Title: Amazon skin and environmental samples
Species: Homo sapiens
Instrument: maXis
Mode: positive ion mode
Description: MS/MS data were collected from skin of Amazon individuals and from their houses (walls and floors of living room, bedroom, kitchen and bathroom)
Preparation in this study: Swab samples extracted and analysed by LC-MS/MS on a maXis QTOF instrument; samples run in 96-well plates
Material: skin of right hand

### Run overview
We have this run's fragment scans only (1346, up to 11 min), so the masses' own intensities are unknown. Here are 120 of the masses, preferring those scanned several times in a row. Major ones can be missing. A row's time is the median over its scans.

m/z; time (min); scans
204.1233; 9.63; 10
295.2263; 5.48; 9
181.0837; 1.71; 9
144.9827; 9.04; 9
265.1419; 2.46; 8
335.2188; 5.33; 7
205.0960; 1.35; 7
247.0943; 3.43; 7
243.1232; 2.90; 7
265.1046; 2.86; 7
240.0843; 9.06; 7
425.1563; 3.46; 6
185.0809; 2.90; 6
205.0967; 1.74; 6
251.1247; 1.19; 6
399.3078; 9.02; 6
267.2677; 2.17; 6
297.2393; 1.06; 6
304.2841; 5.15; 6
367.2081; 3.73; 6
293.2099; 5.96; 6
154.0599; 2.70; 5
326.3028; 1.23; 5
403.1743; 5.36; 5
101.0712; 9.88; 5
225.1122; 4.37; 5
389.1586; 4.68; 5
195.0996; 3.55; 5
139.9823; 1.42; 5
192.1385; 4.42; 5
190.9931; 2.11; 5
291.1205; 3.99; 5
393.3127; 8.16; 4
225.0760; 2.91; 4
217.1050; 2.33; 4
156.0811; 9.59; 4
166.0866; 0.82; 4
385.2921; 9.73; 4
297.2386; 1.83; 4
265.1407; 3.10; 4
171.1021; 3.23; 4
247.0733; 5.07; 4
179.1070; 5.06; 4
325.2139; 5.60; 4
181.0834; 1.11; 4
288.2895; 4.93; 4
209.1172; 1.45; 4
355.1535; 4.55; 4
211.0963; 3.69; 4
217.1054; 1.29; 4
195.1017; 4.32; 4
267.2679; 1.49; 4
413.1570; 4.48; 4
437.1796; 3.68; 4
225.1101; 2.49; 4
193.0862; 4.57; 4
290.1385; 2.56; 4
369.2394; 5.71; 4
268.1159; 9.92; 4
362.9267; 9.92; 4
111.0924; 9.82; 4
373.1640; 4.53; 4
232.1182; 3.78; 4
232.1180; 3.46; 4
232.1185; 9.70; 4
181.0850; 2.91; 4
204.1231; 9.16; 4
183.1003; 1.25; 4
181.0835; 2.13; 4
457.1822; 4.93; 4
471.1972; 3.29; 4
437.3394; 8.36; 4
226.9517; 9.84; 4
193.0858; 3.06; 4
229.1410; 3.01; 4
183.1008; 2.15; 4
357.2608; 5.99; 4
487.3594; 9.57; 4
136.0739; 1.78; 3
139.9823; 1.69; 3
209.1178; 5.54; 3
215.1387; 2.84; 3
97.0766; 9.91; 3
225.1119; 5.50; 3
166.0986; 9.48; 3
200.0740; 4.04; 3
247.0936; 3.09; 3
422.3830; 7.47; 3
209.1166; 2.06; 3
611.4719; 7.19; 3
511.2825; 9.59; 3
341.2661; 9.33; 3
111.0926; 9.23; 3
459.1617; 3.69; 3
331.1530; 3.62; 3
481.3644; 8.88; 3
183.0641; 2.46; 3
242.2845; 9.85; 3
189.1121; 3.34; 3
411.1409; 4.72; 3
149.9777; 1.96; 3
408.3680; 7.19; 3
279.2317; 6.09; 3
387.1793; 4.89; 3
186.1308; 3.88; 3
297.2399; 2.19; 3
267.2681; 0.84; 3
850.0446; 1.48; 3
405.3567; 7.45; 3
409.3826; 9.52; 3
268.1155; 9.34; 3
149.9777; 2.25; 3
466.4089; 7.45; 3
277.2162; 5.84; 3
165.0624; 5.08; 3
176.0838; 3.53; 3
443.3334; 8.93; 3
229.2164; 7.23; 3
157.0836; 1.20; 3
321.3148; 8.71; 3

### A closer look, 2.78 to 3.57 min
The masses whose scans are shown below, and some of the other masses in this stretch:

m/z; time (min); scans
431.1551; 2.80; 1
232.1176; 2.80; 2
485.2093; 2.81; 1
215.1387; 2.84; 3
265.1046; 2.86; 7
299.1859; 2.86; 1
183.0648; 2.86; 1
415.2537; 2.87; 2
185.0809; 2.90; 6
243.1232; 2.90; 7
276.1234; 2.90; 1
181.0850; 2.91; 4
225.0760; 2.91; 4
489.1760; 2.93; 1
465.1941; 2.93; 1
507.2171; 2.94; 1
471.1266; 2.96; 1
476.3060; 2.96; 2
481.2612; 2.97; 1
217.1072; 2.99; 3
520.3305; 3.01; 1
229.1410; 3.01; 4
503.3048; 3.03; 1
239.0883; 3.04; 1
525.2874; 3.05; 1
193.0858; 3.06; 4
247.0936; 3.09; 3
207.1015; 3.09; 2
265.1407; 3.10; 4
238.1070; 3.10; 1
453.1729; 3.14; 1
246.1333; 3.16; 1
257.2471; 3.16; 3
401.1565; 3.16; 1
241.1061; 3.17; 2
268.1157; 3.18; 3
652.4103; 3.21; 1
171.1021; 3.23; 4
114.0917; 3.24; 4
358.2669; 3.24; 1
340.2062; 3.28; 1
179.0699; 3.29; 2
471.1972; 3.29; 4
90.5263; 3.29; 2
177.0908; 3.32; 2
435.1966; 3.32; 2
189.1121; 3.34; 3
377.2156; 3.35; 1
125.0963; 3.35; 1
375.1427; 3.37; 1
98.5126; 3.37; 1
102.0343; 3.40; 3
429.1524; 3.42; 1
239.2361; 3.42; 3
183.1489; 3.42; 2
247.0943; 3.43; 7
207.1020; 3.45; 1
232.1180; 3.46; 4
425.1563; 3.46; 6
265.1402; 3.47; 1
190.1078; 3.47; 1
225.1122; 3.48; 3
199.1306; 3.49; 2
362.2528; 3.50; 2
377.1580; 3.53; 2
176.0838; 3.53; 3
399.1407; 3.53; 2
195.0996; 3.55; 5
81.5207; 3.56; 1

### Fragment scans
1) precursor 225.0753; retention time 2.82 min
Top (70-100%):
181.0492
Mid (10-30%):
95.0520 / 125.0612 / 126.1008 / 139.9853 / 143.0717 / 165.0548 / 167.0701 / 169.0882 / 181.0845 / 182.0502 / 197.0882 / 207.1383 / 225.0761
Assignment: The ion is C11H13O5+. A better scan would help confirm this.

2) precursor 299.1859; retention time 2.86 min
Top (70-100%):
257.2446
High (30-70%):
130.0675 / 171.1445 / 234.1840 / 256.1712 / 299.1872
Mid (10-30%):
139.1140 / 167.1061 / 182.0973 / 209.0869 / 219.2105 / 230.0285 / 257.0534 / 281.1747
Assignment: Best ion formula, uncertain: C16H27O5+. A better scan would help confirm this. Much of the strong signal is not assigned to this ion.

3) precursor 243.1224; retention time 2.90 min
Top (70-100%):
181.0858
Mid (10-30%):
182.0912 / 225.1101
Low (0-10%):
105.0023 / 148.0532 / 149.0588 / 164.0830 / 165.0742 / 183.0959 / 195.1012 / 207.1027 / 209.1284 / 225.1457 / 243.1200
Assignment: Likely formula C12H18O5 ([M+H]+, ion C12H19O5+).
Peak assignments: 243.1200 = C12H19O5+ (precursor) | 207.1027 = C12H15O3+ | 195.1012 = C11H15O3+ | 181.0858 = C10H13O3+ | 149.0588 = C9H9O2+
Ranked candidates for C12H18O5 [M+H]+: CCCc1oc(CCC(O)O)c(C(=O)O)c1C (0.09) | COc1cc(CC(O)CO)cc(OC)c1OC (0.03) | not listed (0.88)

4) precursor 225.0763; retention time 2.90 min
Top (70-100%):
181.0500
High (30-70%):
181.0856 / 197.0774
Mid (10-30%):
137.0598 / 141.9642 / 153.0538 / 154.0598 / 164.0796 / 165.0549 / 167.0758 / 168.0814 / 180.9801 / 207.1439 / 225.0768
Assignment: The ion is C11H13O5+.
Peak assignments: 225.0768 = C11H13O5+ (precursor) | 181.0856 = C10H13O3+ | 181.0500 = C9H9O4+ | 165.0549 = C9H9O3+ | 153.0538 = C8H9O3+ | 137.0598 = C8H9O2+

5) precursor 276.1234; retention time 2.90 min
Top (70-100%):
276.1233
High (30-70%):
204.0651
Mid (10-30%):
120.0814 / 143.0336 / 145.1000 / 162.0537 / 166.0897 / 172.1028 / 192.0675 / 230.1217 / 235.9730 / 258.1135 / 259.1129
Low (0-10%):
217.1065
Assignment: Likely formula C15H17NO4 ([M+H]+, ion C15H18NO4+).

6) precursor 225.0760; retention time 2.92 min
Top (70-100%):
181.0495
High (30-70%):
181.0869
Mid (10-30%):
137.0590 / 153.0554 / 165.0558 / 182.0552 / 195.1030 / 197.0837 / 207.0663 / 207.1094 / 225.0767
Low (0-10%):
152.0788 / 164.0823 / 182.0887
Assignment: The ion is C11H13O5+.
Peak assignments: 225.0767 = C11H13O5+ (precursor) | 207.0663 = C11H11O4+ | 181.0869 = C10H13O3+ | 181.0495 = C9H9O4+ | 153.0554 = C8H9O3+ | 137.0590 = C8H9O2+

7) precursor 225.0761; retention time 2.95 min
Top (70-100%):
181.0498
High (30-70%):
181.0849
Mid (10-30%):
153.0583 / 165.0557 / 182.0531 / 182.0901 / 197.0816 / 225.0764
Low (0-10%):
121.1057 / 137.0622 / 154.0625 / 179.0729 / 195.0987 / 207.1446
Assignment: The ion is C11H13O5+.
Peak assignments: 225.0764 = C11H13O5+ (precursor) | 197.0816 = C10H13O4+ | 181.0849 = C10H13O3+ | 181.0498 = C9H9O4+ | 165.0557 = C9H9O3+

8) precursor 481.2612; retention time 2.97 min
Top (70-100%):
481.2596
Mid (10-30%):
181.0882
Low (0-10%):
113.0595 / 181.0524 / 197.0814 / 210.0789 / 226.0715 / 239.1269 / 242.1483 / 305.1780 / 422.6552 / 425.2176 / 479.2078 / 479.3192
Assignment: Best ion formula, uncertain: C20H42NaO11+. This ion alone may not settle the call.

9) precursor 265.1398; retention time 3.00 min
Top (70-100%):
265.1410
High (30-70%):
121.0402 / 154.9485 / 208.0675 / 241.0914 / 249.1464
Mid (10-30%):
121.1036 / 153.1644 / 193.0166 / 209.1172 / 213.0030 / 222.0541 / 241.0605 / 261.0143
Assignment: Best ion formula, uncertain: C13H22NaO4+. This ion alone may not settle the call. Much of the strong signal is not assigned to this ion.

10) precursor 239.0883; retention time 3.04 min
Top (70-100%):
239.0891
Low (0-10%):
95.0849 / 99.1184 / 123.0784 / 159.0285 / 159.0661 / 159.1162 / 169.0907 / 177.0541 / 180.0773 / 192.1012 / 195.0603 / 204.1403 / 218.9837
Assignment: Best ion formula, uncertain: C10H16NaO5+. This ion alone may not settle the call.

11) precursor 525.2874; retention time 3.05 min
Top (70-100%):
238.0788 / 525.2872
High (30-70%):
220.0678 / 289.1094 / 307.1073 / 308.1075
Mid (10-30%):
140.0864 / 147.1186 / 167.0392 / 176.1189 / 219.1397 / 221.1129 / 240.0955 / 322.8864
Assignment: Best ion formula, uncertain: C22H46NaO12+. This ion alone may not settle the call.

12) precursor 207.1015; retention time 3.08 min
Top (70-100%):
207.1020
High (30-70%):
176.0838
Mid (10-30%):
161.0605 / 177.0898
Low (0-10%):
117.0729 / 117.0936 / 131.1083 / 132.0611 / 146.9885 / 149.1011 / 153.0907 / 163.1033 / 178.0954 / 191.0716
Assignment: The ion is C12H15O3+.
Peak assignments: 207.1020 = C12H15O3+ (precursor) | 176.0838 = C11H12O2+• | 161.0605 = C10H9O2+ | 153.0907 = C9H13O2+
Ranked candidates: 3,4,5-Trimethoxycinnamyl alcohol, COc1cc(C=CCO)cc(OC)c1OC as [M+H-H2O]+ (0.19) | 6,8-dimethoxy-4-methyl-4H-chromene, COc1cc(OC)c2c(c1)C(C)C=CO2 as [M+H]+ (0.10) | not listed (0.71)

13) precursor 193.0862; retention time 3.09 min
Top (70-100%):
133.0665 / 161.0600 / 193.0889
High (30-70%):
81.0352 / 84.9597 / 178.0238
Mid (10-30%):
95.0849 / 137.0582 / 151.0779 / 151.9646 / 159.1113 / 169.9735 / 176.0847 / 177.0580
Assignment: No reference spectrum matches. Formula: undetermined. Mass differences fit CH4O to 161.0600. Low-mass fragments fit 95.0849 C7H11+.

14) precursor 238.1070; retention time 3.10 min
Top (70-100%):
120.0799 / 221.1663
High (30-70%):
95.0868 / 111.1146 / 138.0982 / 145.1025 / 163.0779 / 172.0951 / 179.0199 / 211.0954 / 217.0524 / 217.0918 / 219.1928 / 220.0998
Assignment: Best ion formula, uncertain: C12H16NO4+. Much of the strong signal is not assigned to this ion.

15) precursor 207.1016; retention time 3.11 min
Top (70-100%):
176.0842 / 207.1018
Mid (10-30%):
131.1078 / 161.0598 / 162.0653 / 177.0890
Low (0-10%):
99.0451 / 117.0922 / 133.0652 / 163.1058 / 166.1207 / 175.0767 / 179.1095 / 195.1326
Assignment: The ion is C12H15O3+.
Peak assignments: 207.1018 = C12H15O3+ (precursor) | 176.0842 = C11H12O2+• | 161.0598 = C10H9O2+ | 133.0652 = C9H9O+ | 99.0451 = C5H7O2+
Ranked candidates: 3,4,5-Trimethoxycinnamyl alcohol, COc1cc(C=CCO)cc(OC)c1OC as [M+H-H2O]+ (0.20) | 6,7-dimethoxy-3,4-dimethyl-1-benzofuran, COc1cc(C)c2c(C)coc2c1OC as [M+H]+ (0.06) | 7,8-dimethoxy-1,2-dihydro-3-benzoxepine, COc1cc2c(cc1OC)CCOC=C2 as [M+H]+ (0.06) | not listed (0.68)

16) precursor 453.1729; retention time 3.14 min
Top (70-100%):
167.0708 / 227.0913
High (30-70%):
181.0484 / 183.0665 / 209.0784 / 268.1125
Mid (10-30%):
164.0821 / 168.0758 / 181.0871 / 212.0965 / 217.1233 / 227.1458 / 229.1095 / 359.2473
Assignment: The ion at 227.0913 would be the monomer if this is a proton-bound dimer. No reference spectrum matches. Formula: undetermined.

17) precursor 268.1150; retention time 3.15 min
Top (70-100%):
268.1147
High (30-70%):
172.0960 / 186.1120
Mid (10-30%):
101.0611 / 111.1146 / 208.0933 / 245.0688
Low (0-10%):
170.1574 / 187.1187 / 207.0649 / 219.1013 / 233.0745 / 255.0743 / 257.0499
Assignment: Best ion formula, uncertain: C11H19NNaO5+. This ion alone may not settle the call.

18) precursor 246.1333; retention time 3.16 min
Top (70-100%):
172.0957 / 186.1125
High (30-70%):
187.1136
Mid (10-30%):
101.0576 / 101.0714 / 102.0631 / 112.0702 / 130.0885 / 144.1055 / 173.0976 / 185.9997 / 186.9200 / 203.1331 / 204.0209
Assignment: Likely formula C11H19NO5 ([M+H]+, ion C11H20NO5+). Much of the strong signal is not assigned to this ion.

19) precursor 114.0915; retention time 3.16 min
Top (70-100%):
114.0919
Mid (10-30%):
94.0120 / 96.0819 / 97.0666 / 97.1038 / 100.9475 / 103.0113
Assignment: The ion is C6H12NO+. A better scan would help confirm this.

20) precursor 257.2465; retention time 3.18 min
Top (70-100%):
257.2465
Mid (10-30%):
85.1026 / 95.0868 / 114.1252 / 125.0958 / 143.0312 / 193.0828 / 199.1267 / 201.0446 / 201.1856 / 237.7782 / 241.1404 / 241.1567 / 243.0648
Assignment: Best ion formula, uncertain: C16H33O2+. A better scan would help confirm this. Much of the strong signal is not assigned to this ion.

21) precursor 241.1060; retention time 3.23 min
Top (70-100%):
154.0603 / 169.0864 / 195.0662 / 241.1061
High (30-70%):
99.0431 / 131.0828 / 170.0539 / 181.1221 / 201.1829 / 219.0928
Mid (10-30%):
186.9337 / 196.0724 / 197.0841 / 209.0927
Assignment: Best ion formula, uncertain: C12H17O5+. A better scan would help confirm this.

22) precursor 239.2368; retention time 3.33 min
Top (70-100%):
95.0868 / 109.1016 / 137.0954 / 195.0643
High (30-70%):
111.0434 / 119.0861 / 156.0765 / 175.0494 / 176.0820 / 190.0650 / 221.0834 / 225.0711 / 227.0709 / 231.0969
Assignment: Best ion formula, uncertain: C16H31O+. Much of the strong signal is not assigned to this ion.

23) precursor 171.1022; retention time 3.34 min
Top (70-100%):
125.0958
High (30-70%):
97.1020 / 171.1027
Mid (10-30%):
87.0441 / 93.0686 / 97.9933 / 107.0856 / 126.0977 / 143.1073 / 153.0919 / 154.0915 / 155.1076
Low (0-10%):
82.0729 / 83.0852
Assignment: The ion is C9H15O3+.
Peak assignments: 171.1027 = C9H15O3+ (precursor) | 153.0919 = C9H13O2+ | 143.1073 = C8H15O2+ | 125.0958 = C8H13O+ | 107.0856 = C8H11+ | 97.1020 = C7H13+ | 87.0441 = C4H7O2+ | 83.0852 = C6H11+

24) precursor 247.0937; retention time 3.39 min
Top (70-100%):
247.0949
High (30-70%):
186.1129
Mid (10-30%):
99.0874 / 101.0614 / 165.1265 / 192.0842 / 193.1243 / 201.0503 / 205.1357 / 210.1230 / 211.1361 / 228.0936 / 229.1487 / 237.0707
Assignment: Best ion formula, uncertain: C12H16NaO4+. This ion alone may not settle the call. Much of the strong signal is not assigned to this ion.

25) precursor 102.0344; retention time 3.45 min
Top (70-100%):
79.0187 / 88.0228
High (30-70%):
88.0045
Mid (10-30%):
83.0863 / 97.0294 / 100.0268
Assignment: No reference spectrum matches. Formula: undetermined.

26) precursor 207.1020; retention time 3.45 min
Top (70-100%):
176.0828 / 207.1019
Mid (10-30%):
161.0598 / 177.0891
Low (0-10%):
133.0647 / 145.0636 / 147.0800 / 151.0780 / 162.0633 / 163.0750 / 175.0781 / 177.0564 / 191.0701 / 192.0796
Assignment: The ion is C12H15O3+.
Peak assignments: 207.1019 = C12H15O3+ (precursor) | 176.0828 = C11H12O2+• | 163.0750 = C10H11O2+ | 161.0598 = C10H9O2+

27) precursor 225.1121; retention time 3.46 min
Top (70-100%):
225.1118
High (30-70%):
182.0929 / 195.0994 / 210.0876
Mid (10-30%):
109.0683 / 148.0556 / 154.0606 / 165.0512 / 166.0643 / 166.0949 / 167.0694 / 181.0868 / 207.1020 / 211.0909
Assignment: Best ion formula, uncertain: C12H17O4+.

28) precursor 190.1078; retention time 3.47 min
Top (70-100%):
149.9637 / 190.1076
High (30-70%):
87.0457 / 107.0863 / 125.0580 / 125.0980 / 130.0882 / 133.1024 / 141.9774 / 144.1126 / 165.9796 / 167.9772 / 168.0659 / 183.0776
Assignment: Best ion formula, uncertain: C8H16NO4+. Much of the strong signal is not assigned to this ion.

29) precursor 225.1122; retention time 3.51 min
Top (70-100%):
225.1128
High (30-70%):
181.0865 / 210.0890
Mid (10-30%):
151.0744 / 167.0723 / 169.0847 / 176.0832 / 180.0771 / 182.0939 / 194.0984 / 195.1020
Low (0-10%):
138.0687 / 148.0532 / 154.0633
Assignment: Likely formula C12H16O4 ([M+H]+, ion C12H17O4+).
Peak assignments: 225.1128 = C12H17O4+ (precursor) | 210.0890 = C11H14O4+• | 195.1020 = C11H15O3+ | 182.0939 = C10H14O3+• | 181.0865 = C10H13O3+ | 180.0771 = C10H12O3+• | 176.0832 = C11H12O2+• | 154.0633 = C8H10O3+• | 151.0744 = C9H11O2+

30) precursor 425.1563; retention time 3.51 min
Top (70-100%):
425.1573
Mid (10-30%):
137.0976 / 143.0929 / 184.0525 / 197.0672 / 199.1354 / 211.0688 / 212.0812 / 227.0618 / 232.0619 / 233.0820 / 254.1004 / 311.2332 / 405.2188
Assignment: Best ion formula, uncertain: C22H26NaO7+. This ion alone may not settle the call.

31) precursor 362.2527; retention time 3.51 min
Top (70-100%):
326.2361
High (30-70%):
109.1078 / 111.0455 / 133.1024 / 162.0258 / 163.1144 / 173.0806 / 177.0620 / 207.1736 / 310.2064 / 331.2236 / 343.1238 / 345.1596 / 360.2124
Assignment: Best ion formula, uncertain: C18H36NO6+. A better scan would help confirm this. Much of the strong signal is not assigned to this ion.

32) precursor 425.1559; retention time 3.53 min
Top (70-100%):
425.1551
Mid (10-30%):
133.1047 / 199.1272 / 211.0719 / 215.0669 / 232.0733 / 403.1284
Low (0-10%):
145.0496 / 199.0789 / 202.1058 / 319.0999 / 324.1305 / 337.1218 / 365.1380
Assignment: Best ion formula, uncertain: C22H26NaO7+. This ion alone may not settle the call.

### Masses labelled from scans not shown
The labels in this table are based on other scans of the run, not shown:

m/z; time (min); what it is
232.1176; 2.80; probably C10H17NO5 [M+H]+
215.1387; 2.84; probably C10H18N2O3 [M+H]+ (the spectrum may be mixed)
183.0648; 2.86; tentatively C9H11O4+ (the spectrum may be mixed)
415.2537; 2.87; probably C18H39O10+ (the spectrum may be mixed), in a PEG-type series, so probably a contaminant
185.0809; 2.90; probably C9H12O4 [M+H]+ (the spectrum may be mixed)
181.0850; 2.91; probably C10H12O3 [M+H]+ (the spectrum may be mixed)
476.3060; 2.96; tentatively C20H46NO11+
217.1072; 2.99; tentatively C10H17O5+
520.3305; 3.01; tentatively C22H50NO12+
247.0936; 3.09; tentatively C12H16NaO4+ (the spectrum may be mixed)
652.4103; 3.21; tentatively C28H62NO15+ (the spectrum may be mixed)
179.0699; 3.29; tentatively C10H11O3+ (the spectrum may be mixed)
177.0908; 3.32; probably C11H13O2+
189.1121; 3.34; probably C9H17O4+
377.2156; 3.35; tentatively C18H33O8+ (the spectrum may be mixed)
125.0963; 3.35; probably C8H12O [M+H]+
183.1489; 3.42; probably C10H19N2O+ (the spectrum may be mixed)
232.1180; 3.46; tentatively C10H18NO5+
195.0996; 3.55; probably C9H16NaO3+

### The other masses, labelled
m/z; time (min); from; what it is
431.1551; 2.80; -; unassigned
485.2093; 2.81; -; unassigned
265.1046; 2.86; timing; probably [M+Na]+ of the molecule that gives 243.1232 (C12H18O5)
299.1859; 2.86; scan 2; tentatively C16H27O5+ (the spectrum may be mixed)
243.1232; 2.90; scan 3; probably C12H18O5 [M+H]+
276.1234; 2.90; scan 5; probably C15H17NO4 [M+H]+
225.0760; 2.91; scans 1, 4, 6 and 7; probably C11H13O5+
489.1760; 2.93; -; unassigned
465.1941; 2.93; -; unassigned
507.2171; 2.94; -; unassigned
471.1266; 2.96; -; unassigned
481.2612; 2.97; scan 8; tentatively C20H42NaO11+
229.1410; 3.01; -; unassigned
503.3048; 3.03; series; likely an ethoxylated polymer, one of a series 44.026 Da apart in neutral mass
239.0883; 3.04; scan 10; tentatively C10H16NaO5+
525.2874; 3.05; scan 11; tentatively C22H46NaO12+
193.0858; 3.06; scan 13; unassigned
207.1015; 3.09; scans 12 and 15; C12H15O3+
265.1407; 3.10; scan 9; tentatively C13H22NaO4+ (the spectrum may be mixed)
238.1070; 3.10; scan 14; tentatively C12H16NO4+ (the spectrum may be mixed)
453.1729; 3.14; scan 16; unassigned
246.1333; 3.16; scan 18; probably C11H19NO5 [M+H]+ (the spectrum may be mixed)
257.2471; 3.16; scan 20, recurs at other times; tentatively C16H33O2+ (the spectrum may be mixed) (perhaps background, or a peak's tail)
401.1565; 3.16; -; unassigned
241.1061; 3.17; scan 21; tentatively C12H17O5+
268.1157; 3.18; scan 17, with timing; probably [M+Na]+ of the molecule that gives 246.1333 (C11H19NO5)
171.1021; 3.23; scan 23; C9H15O3+
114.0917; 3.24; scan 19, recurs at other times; probably C6H12NO+ (perhaps background, or a peak's tail)
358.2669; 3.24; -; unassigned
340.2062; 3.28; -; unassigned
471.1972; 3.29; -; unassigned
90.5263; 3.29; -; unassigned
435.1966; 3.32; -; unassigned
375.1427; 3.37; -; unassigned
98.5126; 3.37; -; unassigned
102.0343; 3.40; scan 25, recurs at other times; unassigned (perhaps background, or a peak's tail)
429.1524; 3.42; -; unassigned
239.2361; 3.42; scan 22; tentatively C16H31O+ (the spectrum may be mixed)
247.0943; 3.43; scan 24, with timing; probably [M+Na]+ of the molecule that gives 225.1122 (C12H16O4)
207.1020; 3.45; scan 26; C12H15O3+
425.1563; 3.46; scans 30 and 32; tentatively C22H26NaO7+
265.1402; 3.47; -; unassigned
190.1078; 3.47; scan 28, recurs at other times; tentatively C8H16NO4+ (the spectrum may be mixed) (perhaps background, or a peak's tail)
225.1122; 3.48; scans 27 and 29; probably C12H16O4 [M+H]+
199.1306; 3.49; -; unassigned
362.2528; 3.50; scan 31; tentatively C18H36NO6+ (the spectrum may be mixed)
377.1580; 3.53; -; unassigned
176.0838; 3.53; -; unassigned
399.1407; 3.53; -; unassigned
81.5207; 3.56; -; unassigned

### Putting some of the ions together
- At 2.90 min, 2 masses probably come from one molecule, C12H18O5: 243.1232 [M+H]+ and 265.1046 [M+Na]+.
- At 3.16 min, 2 masses probably come from one molecule, C11H19NO5: 246.1333 [M+H]+ and 268.1157 [M+Na]+.
- At 3.48 min, 2 masses probably come from one molecule, C12H16O4: 225.1122 [M+H]+ and 247.0943 [M+Na]+.